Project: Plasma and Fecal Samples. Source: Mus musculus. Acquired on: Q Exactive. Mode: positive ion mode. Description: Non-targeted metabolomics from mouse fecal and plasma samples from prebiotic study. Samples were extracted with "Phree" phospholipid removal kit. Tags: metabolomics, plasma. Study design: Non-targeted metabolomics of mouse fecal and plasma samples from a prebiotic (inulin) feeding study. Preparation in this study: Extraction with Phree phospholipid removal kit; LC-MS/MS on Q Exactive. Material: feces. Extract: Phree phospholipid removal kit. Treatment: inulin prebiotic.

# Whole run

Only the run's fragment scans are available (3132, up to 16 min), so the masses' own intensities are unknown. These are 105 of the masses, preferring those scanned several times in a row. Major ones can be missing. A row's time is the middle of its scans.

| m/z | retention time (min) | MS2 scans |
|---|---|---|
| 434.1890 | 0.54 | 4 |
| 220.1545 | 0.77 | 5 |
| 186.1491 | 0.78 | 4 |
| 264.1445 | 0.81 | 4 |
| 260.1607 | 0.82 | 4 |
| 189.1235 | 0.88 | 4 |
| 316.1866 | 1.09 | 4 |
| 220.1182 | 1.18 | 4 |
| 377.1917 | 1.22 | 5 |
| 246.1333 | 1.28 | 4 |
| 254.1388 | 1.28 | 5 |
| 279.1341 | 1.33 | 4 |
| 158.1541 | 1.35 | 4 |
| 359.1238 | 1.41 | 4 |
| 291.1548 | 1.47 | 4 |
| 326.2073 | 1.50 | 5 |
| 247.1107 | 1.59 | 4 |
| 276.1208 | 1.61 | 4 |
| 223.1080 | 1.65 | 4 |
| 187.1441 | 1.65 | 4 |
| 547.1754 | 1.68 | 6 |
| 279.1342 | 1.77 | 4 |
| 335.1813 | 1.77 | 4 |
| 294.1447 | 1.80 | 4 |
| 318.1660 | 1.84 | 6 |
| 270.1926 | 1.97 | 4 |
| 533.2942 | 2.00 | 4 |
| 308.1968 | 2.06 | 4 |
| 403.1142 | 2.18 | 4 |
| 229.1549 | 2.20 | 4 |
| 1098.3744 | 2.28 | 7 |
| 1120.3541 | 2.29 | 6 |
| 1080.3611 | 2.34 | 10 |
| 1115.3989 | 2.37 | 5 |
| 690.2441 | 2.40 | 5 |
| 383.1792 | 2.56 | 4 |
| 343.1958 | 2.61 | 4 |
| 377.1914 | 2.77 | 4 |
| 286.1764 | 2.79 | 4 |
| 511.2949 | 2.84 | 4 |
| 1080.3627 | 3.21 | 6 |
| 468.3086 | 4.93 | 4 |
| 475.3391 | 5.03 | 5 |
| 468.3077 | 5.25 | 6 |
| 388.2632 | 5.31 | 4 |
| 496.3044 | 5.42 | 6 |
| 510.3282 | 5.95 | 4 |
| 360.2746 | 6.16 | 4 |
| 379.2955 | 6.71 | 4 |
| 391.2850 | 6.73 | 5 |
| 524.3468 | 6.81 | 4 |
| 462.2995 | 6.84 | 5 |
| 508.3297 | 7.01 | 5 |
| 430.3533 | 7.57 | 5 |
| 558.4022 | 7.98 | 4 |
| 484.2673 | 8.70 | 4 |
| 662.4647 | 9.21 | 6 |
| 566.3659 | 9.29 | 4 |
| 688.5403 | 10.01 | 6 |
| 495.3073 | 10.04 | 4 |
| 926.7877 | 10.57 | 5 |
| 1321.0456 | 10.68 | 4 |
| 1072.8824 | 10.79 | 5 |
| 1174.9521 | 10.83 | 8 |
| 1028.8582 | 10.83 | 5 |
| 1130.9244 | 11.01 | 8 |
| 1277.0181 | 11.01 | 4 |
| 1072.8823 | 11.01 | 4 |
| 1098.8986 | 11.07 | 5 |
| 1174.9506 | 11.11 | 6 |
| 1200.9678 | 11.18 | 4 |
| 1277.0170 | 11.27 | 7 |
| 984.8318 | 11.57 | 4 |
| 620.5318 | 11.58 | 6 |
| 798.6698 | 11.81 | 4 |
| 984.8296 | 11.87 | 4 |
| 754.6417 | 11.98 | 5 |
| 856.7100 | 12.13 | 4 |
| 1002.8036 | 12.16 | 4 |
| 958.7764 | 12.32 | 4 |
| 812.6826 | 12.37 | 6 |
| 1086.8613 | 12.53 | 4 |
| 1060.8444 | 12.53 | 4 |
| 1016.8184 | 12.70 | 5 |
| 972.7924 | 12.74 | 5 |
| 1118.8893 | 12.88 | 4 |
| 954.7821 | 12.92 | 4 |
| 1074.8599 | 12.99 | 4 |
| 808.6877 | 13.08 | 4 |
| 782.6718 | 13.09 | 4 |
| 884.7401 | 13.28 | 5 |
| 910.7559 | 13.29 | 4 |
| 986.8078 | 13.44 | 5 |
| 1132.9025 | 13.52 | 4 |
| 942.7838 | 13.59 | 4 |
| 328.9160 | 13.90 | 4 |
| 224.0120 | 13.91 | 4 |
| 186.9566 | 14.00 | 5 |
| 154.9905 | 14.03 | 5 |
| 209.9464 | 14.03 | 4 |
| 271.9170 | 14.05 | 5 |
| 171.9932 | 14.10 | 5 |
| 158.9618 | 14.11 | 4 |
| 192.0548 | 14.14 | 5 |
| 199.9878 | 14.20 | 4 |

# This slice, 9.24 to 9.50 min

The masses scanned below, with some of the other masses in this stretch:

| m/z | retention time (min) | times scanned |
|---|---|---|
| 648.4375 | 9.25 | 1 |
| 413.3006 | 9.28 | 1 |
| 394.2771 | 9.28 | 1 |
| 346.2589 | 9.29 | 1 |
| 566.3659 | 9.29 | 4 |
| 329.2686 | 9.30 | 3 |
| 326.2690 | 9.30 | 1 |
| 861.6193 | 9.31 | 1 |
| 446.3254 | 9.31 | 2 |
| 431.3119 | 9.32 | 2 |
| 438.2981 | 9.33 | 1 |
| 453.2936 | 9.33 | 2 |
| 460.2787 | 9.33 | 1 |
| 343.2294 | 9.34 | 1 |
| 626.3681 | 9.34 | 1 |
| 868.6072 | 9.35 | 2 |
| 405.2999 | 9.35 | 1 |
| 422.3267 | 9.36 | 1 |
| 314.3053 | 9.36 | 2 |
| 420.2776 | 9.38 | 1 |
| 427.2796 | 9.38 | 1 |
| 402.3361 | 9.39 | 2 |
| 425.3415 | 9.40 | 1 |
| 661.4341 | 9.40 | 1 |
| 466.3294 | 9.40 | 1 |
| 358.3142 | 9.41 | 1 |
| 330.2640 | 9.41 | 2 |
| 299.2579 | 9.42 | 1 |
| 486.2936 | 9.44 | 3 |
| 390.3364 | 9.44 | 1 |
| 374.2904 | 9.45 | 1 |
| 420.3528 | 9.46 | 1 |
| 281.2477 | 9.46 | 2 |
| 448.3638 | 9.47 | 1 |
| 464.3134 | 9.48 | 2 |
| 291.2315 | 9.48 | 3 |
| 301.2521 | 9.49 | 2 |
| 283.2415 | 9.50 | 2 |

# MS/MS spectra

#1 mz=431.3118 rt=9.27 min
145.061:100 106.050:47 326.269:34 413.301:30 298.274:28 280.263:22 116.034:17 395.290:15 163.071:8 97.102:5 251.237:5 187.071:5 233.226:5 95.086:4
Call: Ion C22H43N2O6+, likely [M+H]+ of C22H42N2O6; structure open. Confidence 0.99. Likely class: Carboxylic acids and derivatives.
Assigned peaks: 413.301: C22H41N2O5+; 395.290: C22H39N2O4+; 326.269: C19H36NO3+; 298.274: C18H36NO2+; 280.263: C18H34NO+; 251.237: C17H31O+; 233.226: C17H29+; 187.071: C7H11N2O4+; 163.071: C5H11N2O4+; 145.061: C5H9N2O3+; 116.034: C4H6NO3+; 106.050: C3H8NO3+; 97.102: C7H13+; 95.086: C7H11+

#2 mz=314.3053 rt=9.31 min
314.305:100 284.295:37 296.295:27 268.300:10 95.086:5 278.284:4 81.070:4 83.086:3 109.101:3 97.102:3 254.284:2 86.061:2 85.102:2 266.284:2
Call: The ion is C19H40NO2+. Confidence 1.00.
Assigned peaks: 314.305: C19H40NO2+ (precursor); 296.295: C19H38NO+; 284.295: C18H38NO+; 278.284: C19H36N+; 268.300: C18H38N+; 266.284: C18H36N+; 254.284: C17H36N+; 109.101: C8H13+; 97.102: C7H13+; 95.086: C7H11+; 86.061: C4H8NO+; 85.102: C6H13+; 83.086: C6H11+; 81.070: C6H9+
Possible structures for C19H39NO2 [M+H]+ (probability): 2-amino-1-hydroxynonadecan-3-one, CCCCCCCCCCCCCCCCC(=O)C(N)CO (21%); other (79%)

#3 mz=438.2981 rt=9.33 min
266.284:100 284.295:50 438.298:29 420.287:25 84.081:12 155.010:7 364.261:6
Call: LPE O-16:1, C21H44NO6P, [M+H]+ (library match). Compound class: ether lysophosphatidylethanolamine.
Assigned peaks: 438.298: C21H45NO6P+ (precursor); 420.287: C21H43NO5P+; 364.261: C18H39NO4P+; 284.295: C18H38NO+; 266.284: C18H36N+; 155.010: C3H8O5P+; 84.081: C5H10N+

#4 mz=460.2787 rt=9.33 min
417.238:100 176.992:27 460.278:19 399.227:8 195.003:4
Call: Elutes with scan 3, and the two masses fit one molecule, C21H44NO6P, as [M+H]+ there and [M+Na]+ here. A weak lead: LPE O-16:1, C21H44NO6P, [M+Na]+. Confidence 0.54.
Assigned peaks: 460.278: C21H44NNaO6P+ (precursor); 417.238: C19H39NaO6P+; 399.227: C19H37NaO5P+; 195.003: C3H9NaO6P+; 176.992: C3H7NaO5P+

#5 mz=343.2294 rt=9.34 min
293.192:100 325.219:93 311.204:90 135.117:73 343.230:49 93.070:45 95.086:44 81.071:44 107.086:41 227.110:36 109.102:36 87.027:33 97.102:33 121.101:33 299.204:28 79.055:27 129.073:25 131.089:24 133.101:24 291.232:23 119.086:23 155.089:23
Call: Ion formula probably C19H35O3S+. Confidence 0.65.
Assigned peaks: 343.230: C19H35O3S+ (precursor); 325.219: C19H33O2S+; 311.204: C18H31O2S+; 299.204: C17H31O2S+; 291.232: C19H31O2+; 227.110: C12H19O2S+; 155.089: C9H15S+; 135.117: C10H15+; 133.101: C10H13+; 131.089: C7H15S+; 129.073: C7H13S+; 121.101: C9H13+; 119.086: C9H11+; 109.102: C8H13+; 107.086: C8H11+; 97.102: C7H13+; 95.086: C7H11+; 93.070: C7H9+; 87.027: C4H7S+; 81.071: C6H9+; 79.055: C6H7+

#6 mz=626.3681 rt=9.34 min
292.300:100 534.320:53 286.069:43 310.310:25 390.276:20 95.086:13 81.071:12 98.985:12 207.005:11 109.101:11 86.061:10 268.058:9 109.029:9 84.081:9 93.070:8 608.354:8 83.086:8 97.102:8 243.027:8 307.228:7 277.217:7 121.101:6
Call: Ion formula probably C29H57NO11P+. Confidence 0.57.
Assigned peaks: 534.320: C26H49NO8P+; 390.276: C20H41NO4P+; 310.310: C20H40NO+; 307.228: C19H31O3+; 292.300: C20H38N+; 286.069: C8H17NO8P+; 277.217: C18H29O2+; 268.058: C8H15NO7P+; 243.027: C6H12O8P+; 207.005: C6H8O6P+; 121.101: C9H13+; 109.101: C8H13+; 109.029: C6H5O2+; 98.985: H4O4P+; 97.102: C7H13+; 95.086: C7H11+; 93.070: C7H9+; 86.061: C4H8NO+; 84.081: C5H10N+; 83.086: C6H11+; 81.071: C6H9+

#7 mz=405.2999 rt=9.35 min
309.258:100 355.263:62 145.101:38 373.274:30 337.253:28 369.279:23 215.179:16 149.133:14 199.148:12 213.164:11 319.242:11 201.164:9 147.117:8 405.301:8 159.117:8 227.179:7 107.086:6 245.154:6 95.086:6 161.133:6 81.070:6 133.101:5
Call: C25H40O4, seen as [M+H]+. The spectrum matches methyl (3alpha)-3-hydroxy-12-oxocholan-24-oate, COC(=O)CCC(C)C1CCC2C3CCC4CC(O)CCC4(C)C3CC(=O)C12C (MSI level 2). Compound class: Lipids and lipid-like molecules / Steroids and steroid derivatives.
Assigned peaks: 405.301: C25H41O4+ (precursor); 373.274: C24H37O3+; 369.279: C25H37O2+; 355.263: C24H35O2+; 337.253: C24H33O+; 319.242: C24H31+; 309.258: C23H33+; 245.154: C16H21O2+; 227.179: C17H23+; 215.179: C16H23+; 213.164: C16H21+; 201.164: C15H21+; 199.148: C15H19+; 161.133: C12H17+; 159.117: C12H15+; 149.133: C11H17+; 147.117: C11H15+; 145.101: C11H13+; 133.101: C10H13+; 107.086: C8H11+; 95.086: C7H11+; 81.070: C6H9+

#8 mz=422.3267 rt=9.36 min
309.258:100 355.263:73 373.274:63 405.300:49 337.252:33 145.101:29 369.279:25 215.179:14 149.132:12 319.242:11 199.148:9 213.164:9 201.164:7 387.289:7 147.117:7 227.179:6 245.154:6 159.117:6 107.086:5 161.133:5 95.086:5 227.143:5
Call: Elutes with scan 7, and together they fit one molecule, C25H40O4, as [M+H]+ there and [M+NH4]+ here. So this ion is probably C25H44NO4+.
Assigned peaks: 405.300: C25H41O4+; 387.289: C25H39O3+; 373.274: C24H37O3+; 369.279: C25H37O2+; 355.263: C24H35O2+; 337.252: C24H33O+; 319.242: C24H31+; 309.258: C23H33+; 227.179: C17H23+; 227.143: C16H19O+; 215.179: C16H23+; 213.164: C16H21+; 201.164: C15H21+; 199.148: C15H19+; 161.133: C12H17+; 159.117: C12H15+; 149.132: C11H17+; 147.117: C11H15+; 145.101: C11H13+; 107.086: C8H11+; 95.086: C7H11+

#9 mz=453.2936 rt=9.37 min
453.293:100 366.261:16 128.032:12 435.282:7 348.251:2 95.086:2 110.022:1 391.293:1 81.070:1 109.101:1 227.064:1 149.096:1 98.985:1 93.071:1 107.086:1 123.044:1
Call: Comes out with scan 1, and together they fit one molecule, C22H42N2O6, as [M+H]+ there and [M+Na]+ here. That would make the ion C22H42N2NaO6+.
Assigned peaks: 453.293: C22H42N2NaO6+ (precursor); 435.282: C22H40N2NaO5+; 391.293: C21H40N2NaO3+; 366.261: C19H37NNaO4+; 348.251: C19H35NNaO3+; 227.064: C7H12N2NaO5+; 149.096: C10H13O+; 128.032: C3H7NNaO3+; 123.044: C7H7O2+; 110.022: C3H5NNaO2+; 109.101: C8H13+; 107.086: C8H11+; 95.086: C7H11+; 93.071: C7H9+; 81.070: C6H9+
Possible structures for C22H42N2O6 [M+Na]+ (probability): N-3-hydroxy-13-methyl-hexadecanoyl glycyl-serine, CC(C)CCCCCCCCCCCC(O)CC(=O)NCC(=O)NC(CO)C(=O)O (44%); CCCCCCCCCCCCCCC(O)CC(=O)NCC(=O)NC(CO)C(=O)O (in silico) (5%); other (51%)

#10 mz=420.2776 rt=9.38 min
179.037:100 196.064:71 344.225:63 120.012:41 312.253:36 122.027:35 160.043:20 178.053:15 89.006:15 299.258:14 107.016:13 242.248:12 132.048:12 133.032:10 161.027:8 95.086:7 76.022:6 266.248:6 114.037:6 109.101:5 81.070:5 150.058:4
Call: Ion C21H42NO5S+, likely [M+H]+ of C21H41NO5S; structure open. Confidence 0.93. Likely class: Carboxylic acids and derivatives.
Assigned peaks: 344.225: C18H34NO3S+; 312.253: C18H34NO3+; 299.258: C18H35O3+; 266.248: C17H32NO+; 242.248: C15H32NO+; 196.064: C6H14NO4S+; 179.037: C6H11O4S+; 178.053: C6H12NO3S+; 161.027: C6H9O3S+; 160.043: C6H10NO2S+; 150.058: C5H12NO2S+; 133.032: C5H9O2S+; 132.048: C5H10NOS+; 122.027: C3H8NO2S+; 120.012: C3H6NO2S+; 114.037: C5H8NS+; 109.101: C8H13+; 107.016: C3H7O2S+; 95.086: C7H11+; 89.006: C3H5OS+; 81.070: C6H9+; 76.022: C2H6NS+
Possible structures for C21H41NO5S [M+H]+ (probability): CCCCCCCCCCCCCCC(=O)NC(CSCC(O)CO)C(=O)O (in silico) (23%); other (77%)

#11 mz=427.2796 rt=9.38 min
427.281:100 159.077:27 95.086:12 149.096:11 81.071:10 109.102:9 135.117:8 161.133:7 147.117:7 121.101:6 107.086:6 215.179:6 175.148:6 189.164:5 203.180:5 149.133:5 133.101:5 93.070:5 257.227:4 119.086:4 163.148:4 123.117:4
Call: Ion formula probably C25H40NaO4+. This ion alone may not settle the call. Confidence 0.63.
Assigned peaks: 427.281: C25H40NaO4+ (precursor); 257.227: C19H29+; 215.179: C16H23+; 203.180: C15H23+; 189.164: C14H21+; 175.148: C13H19+; 163.148: C12H19+; 161.133: C12H17+; 149.133: C11H17+; 149.096: C10H13O+; 147.117: C11H15+; 135.117: C10H15+; 133.101: C10H13+; 123.117: C9H15+; 121.101: C9H13+; 119.086: C9H11+; 109.102: C8H13+; 107.086: C8H11+; 95.086: C7H11+; 93.070: C7H9+; 81.071: C6H9+

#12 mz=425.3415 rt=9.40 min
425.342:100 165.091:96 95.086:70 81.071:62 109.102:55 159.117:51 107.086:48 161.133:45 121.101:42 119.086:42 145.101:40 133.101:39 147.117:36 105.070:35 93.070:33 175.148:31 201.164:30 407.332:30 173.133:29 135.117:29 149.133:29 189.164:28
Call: Ion C29H45O2+, likely [M+H]+ of C29H44O2; structure open. Confidence 0.83. Likely class: Prenol lipids.
Assigned peaks: 425.342: C29H45O2+ (precursor); 407.332: C29H43O+; 201.164: C15H21+; 189.164: C14H21+; 175.148: C13H19+; 173.133: C13H17+; 165.091: C10H13O2+; 161.133: C12H17+; 159.117: C12H15+; 149.133: C11H17+; 147.117: C11H15+; 145.101: C11H13+; 135.117: C10H15+; 133.101: C10H13+; 121.101: C9H13+; 119.086: C9H11+; 109.102: C8H13+; 107.086: C8H11+; 105.070: C8H9+; 95.086: C7H11+; 93.070: C7H9+; 81.071: C6H9+
Possible structures (probability): alpha-Tocotrienol, CC(C)=CCCC(C)=CCCC(C)=CCCC1(C)CCc2c(C)c(O)c(C)c(C)c2O1 as [M+H]+ (50%); C=C(CCC=C(C)CCC=C(C)CCC=C(C)C)CCc1c(C)c(O)c(C)c(C)c1O as [M+H]+ (7%); CC(C)=CCCC(C)=CCCC(C)=CCCC(C)(O)CCc1c(C)c(O)c(C)c(C)c1O as [M+H-H2O]+ (5%); C=CC(=C(C)CCC=C(C)CCCC(C)C)C1(C)CCc2c(C)c(O)c(C)c(C)c2O1 as [M+H]+ (4%); CC(C)=CCCC(C)=CCCC(C)=CCCC(C)(O)CCc1c(C)c(C)c(O)c(O)c1C as [M+H-H2O]+ (4%); other (30%)

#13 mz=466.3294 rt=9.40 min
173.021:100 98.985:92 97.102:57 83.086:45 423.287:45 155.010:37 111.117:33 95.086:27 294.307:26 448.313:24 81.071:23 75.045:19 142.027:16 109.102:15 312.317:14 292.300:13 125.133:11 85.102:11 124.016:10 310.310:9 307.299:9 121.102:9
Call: Ion C23H49NO6P+, likely [M+H]+ of C23H48NO6P; structure open. Confidence 0.98. Likely class: Glycerophospholipids.
Assigned peaks: 423.287: C21H44O6P+; 310.310: C20H40NO+; 307.299: C21H39O+; 292.300: C20H38N+; 173.021: C3H10O6P+; 155.010: C3H8O5P+; 142.027: C2H9NO4P+; 125.133: C9H17+; 124.016: C2H7NO3P+; 121.102: C9H13+; 111.117: C8H15+; 109.102: C8H13+; 98.985: H4O4P+; 97.102: C7H13+; 95.086: C7H11+; 85.102: C6H13+; 83.086: C6H11+; 81.071: C6H9+; 75.045: C3H7O2+

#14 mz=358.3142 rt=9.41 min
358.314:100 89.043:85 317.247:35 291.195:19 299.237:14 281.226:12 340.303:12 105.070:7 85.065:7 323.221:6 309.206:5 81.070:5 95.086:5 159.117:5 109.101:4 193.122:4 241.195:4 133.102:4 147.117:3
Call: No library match. No confident formula. Neutral losses: H2O to 340.303. Fragments with one fitting formula: 105.070 C8H9+, 95.086 C7H11+, 85.065 C5H9O+, 81.070 C6H9+.

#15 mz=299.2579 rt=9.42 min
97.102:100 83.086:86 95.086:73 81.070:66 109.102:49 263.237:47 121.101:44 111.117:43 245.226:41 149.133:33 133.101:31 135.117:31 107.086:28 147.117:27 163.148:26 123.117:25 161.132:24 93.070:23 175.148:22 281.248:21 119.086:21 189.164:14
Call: The ion is C18H35O3+. Confidence 1.00.
Assigned peaks: 281.248: C18H33O2+; 263.237: C18H31O+; 245.226: C18H29+; 163.148: C12H19+; 161.132: C12H17+; 149.133: C11H17+; 147.117: C11H15+; 135.117: C10H15+; 133.101: C10H13+; 123.117: C9H15+; 121.101: C9H13+; 119.086: C9H11+; 111.117: C8H15+; 109.102: C8H13+; 107.086: C8H11+; 97.102: C7H13+; 95.086: C7H11+; 93.070: C7H9+; 83.086: C6H11+; 81.070: C6H9+

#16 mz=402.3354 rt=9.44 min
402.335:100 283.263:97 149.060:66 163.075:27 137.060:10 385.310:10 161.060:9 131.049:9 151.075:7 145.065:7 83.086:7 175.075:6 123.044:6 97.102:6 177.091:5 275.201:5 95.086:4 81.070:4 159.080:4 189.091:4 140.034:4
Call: Ion formula probably C26H44NO2+. Confidence 0.71.
Assigned peaks: 402.335: C26H44NO2+ (precursor); 385.310: C26H41O2+; 283.263: C18H35O2+; 275.201: C18H27O2+; 189.091: C12H13O2+; 177.091: C11H13O2+; 175.075: C11H11O2+; 163.075: C10H11O2+; 161.060: C10H9O2+; 159.080: C11H11O+; 151.075: C9H11O2+; 149.060: C9H9O2+; 145.065: C10H9O+; 137.060: C8H9O2+; 131.049: C9H7O+; 123.044: C7H7O2+; 97.102: C7H13+; 95.086: C7H11+; 83.086: C6H11+; 81.070: C6H9+

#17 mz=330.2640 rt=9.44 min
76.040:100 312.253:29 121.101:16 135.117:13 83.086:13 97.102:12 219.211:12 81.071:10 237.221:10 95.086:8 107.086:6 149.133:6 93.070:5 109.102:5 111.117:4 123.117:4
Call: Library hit: 3-hydroxyhexadecanoyl glycine; C18H35NO4; [M+H]+; C(CCCCCCCCCCCC)C(O)CC(=O)NCC(=O)O. Chain, branch and double-bond positions are not determined. Class: Carboxylic acids and derivatives.
Assigned peaks: 312.253: C18H34NO3+; 237.221: C16H29O+; 219.211: C16H27+; 149.133: C11H17+; 135.117: C10H15+; 123.117: C9H15+; 121.101: C9H13+; 111.117: C8H15+; 109.102: C8H13+; 107.086: C8H11+; 97.102: C7H13+; 95.086: C7H11+; 93.070: C7H9+; 83.086: C6H11+; 81.071: C6H9+; 76.040: C2H6NO2+

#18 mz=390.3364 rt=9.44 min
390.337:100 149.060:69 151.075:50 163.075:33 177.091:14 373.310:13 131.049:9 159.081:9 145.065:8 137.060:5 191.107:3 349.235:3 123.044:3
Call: The ion is C25H44NO2+. Confidence 1.00. Likely class: Carboxylic acids and derivatives.
Assigned peaks: 390.337: C25H44NO2+ (precursor); 373.310: C25H41O2+; 191.107: C12H15O2+; 177.091: C11H13O2+; 163.075: C10H11O2+; 159.081: C11H11O+; 151.075: C9H11O2+; 149.060: C9H9O2+; 145.065: C10H9O+; 137.060: C8H9O2+; 131.049: C9H7O+; 123.044: C7H7O2+

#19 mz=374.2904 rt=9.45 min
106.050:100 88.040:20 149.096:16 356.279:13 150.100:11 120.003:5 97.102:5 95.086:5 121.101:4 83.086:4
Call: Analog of FA 17:1 amide of serine; mass difference +18.0106, +H2O. Ion formula C20H40NO5+. The scaffold is a hypothesis.
Assigned peaks: 356.279: C20H38NO4+; 121.101: C9H13+; 106.050: C3H8NO3+; 97.102: C7H13+; 95.086: C7H11+; 88.040: C3H6NO2+; 83.086: C6H11+

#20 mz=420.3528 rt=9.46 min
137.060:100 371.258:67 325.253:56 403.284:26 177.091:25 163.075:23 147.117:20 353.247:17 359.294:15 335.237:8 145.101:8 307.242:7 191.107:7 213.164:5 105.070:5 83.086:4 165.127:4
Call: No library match. No confident formula. Fragments with one fitting formula: 147.117 C11H15+, 145.101 C11H13+.

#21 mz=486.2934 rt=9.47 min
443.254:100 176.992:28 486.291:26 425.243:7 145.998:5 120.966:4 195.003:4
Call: Probably LPE O-18:2, C23H46NO6P, as [M+Na]+. Confidence 0.89.
Assigned peaks: 486.291: C23H46NNaO6P+ (precursor); 443.254: C21H41NaO6P+; 425.243: C21H39NaO5P+; 195.003: C3H9NaO6P+; 176.992: C3H7NaO5P+; 145.998: C2H6NNaO3P+

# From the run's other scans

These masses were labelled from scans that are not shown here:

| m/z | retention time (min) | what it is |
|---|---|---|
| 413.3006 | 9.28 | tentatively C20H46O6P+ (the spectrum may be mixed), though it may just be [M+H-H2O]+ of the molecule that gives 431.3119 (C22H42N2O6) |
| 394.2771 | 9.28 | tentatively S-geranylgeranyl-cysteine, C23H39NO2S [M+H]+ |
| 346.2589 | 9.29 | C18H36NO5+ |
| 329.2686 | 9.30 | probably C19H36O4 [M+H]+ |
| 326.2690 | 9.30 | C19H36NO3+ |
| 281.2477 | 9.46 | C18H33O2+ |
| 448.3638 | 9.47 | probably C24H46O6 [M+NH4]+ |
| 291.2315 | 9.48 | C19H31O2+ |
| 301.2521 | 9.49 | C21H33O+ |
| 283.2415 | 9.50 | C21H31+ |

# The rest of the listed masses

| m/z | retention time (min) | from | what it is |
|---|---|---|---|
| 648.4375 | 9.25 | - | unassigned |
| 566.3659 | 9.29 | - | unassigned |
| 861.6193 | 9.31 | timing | probably [2M+H]+ of the molecule that gives 431.3119 (C22H42N2O6) |
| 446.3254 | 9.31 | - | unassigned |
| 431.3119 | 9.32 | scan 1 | probably C22H42N2O6 [M+H]+ |
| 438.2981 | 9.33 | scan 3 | putatively LPE O-16:1, C21H44NO6P [M+H]+ |
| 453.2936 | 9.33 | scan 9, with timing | probably [M+Na]+ of the molecule that gives 431.3119 (C22H42N2O6) |
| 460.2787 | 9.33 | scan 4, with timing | probably [M+Na]+ of the molecule that gives 438.2981 (putatively LPE O-16:1) |
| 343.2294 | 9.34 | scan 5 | tentatively C19H35O3S+ |
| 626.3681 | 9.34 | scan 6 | tentatively C29H57NO11P+ |
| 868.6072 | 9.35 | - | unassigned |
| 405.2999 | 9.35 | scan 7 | putatively methyl (3alpha)-3-hydroxy-12-oxocholan-24-oate, C25H40O4 [M+H]+ |
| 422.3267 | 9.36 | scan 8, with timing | probably [M+NH4]+ of the molecule that gives 405.2999 (C25H40O4) |
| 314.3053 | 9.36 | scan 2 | C19H40NO2+ |
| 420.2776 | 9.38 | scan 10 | probably C21H41NO5S [M+H]+ |
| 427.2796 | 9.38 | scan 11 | tentatively C25H40NaO4+ |
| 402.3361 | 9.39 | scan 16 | tentatively C26H44NO2+ |
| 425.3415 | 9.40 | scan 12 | probably C29H44O2 [M+H]+ |
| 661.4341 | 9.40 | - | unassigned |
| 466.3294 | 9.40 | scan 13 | probably C23H48NO6P [M+H]+ |
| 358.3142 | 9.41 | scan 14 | unassigned |
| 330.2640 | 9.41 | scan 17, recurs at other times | putatively 3-hydroxyhexadecanoyl glycine or an isomer, C18H35NO4 [M+H]+ (perhaps background, or a peak's tail) |
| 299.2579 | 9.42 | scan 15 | C18H35O3+ |
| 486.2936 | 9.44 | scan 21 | likely LPE O-18:2, C23H46NO6P [M+Na]+ |
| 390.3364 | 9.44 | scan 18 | C25H44NO2+ |
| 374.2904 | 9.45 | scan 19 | C20H40NO5+ |
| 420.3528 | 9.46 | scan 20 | unassigned |
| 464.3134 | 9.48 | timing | probably [M+H]+ of the molecule that gives 486.2936 (likely LPE O-18:2) |

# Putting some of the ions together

- At 9.32 min, 3 masses probably come from one molecule, C22H42N2O6: 431.3119 [M+H]+, 453.2936 [M+Na]+ and 861.6193 [2M+H]+.
- At 9.33 min, 2 masses probably come from one molecule, putatively LPE O-16:1 (C21H44NO6P): 438.2981 [M+H]+ and 460.2787 [M+Na]+.
- At 9.35 min, 2 masses probably come from one molecule, putatively methyl (3alpha)-3-hydroxy-12-oxocholan-24-oate (C25H40O4): 405.2999 [M+H]+ and 422.3267 [M+NH4]+.
- At 9.44 min, 2 masses probably come from one molecule, likely LPE O-18:2 (C23H46NO6P): 486.2936 [M+Na]+ and 464.3134 [M+H]+.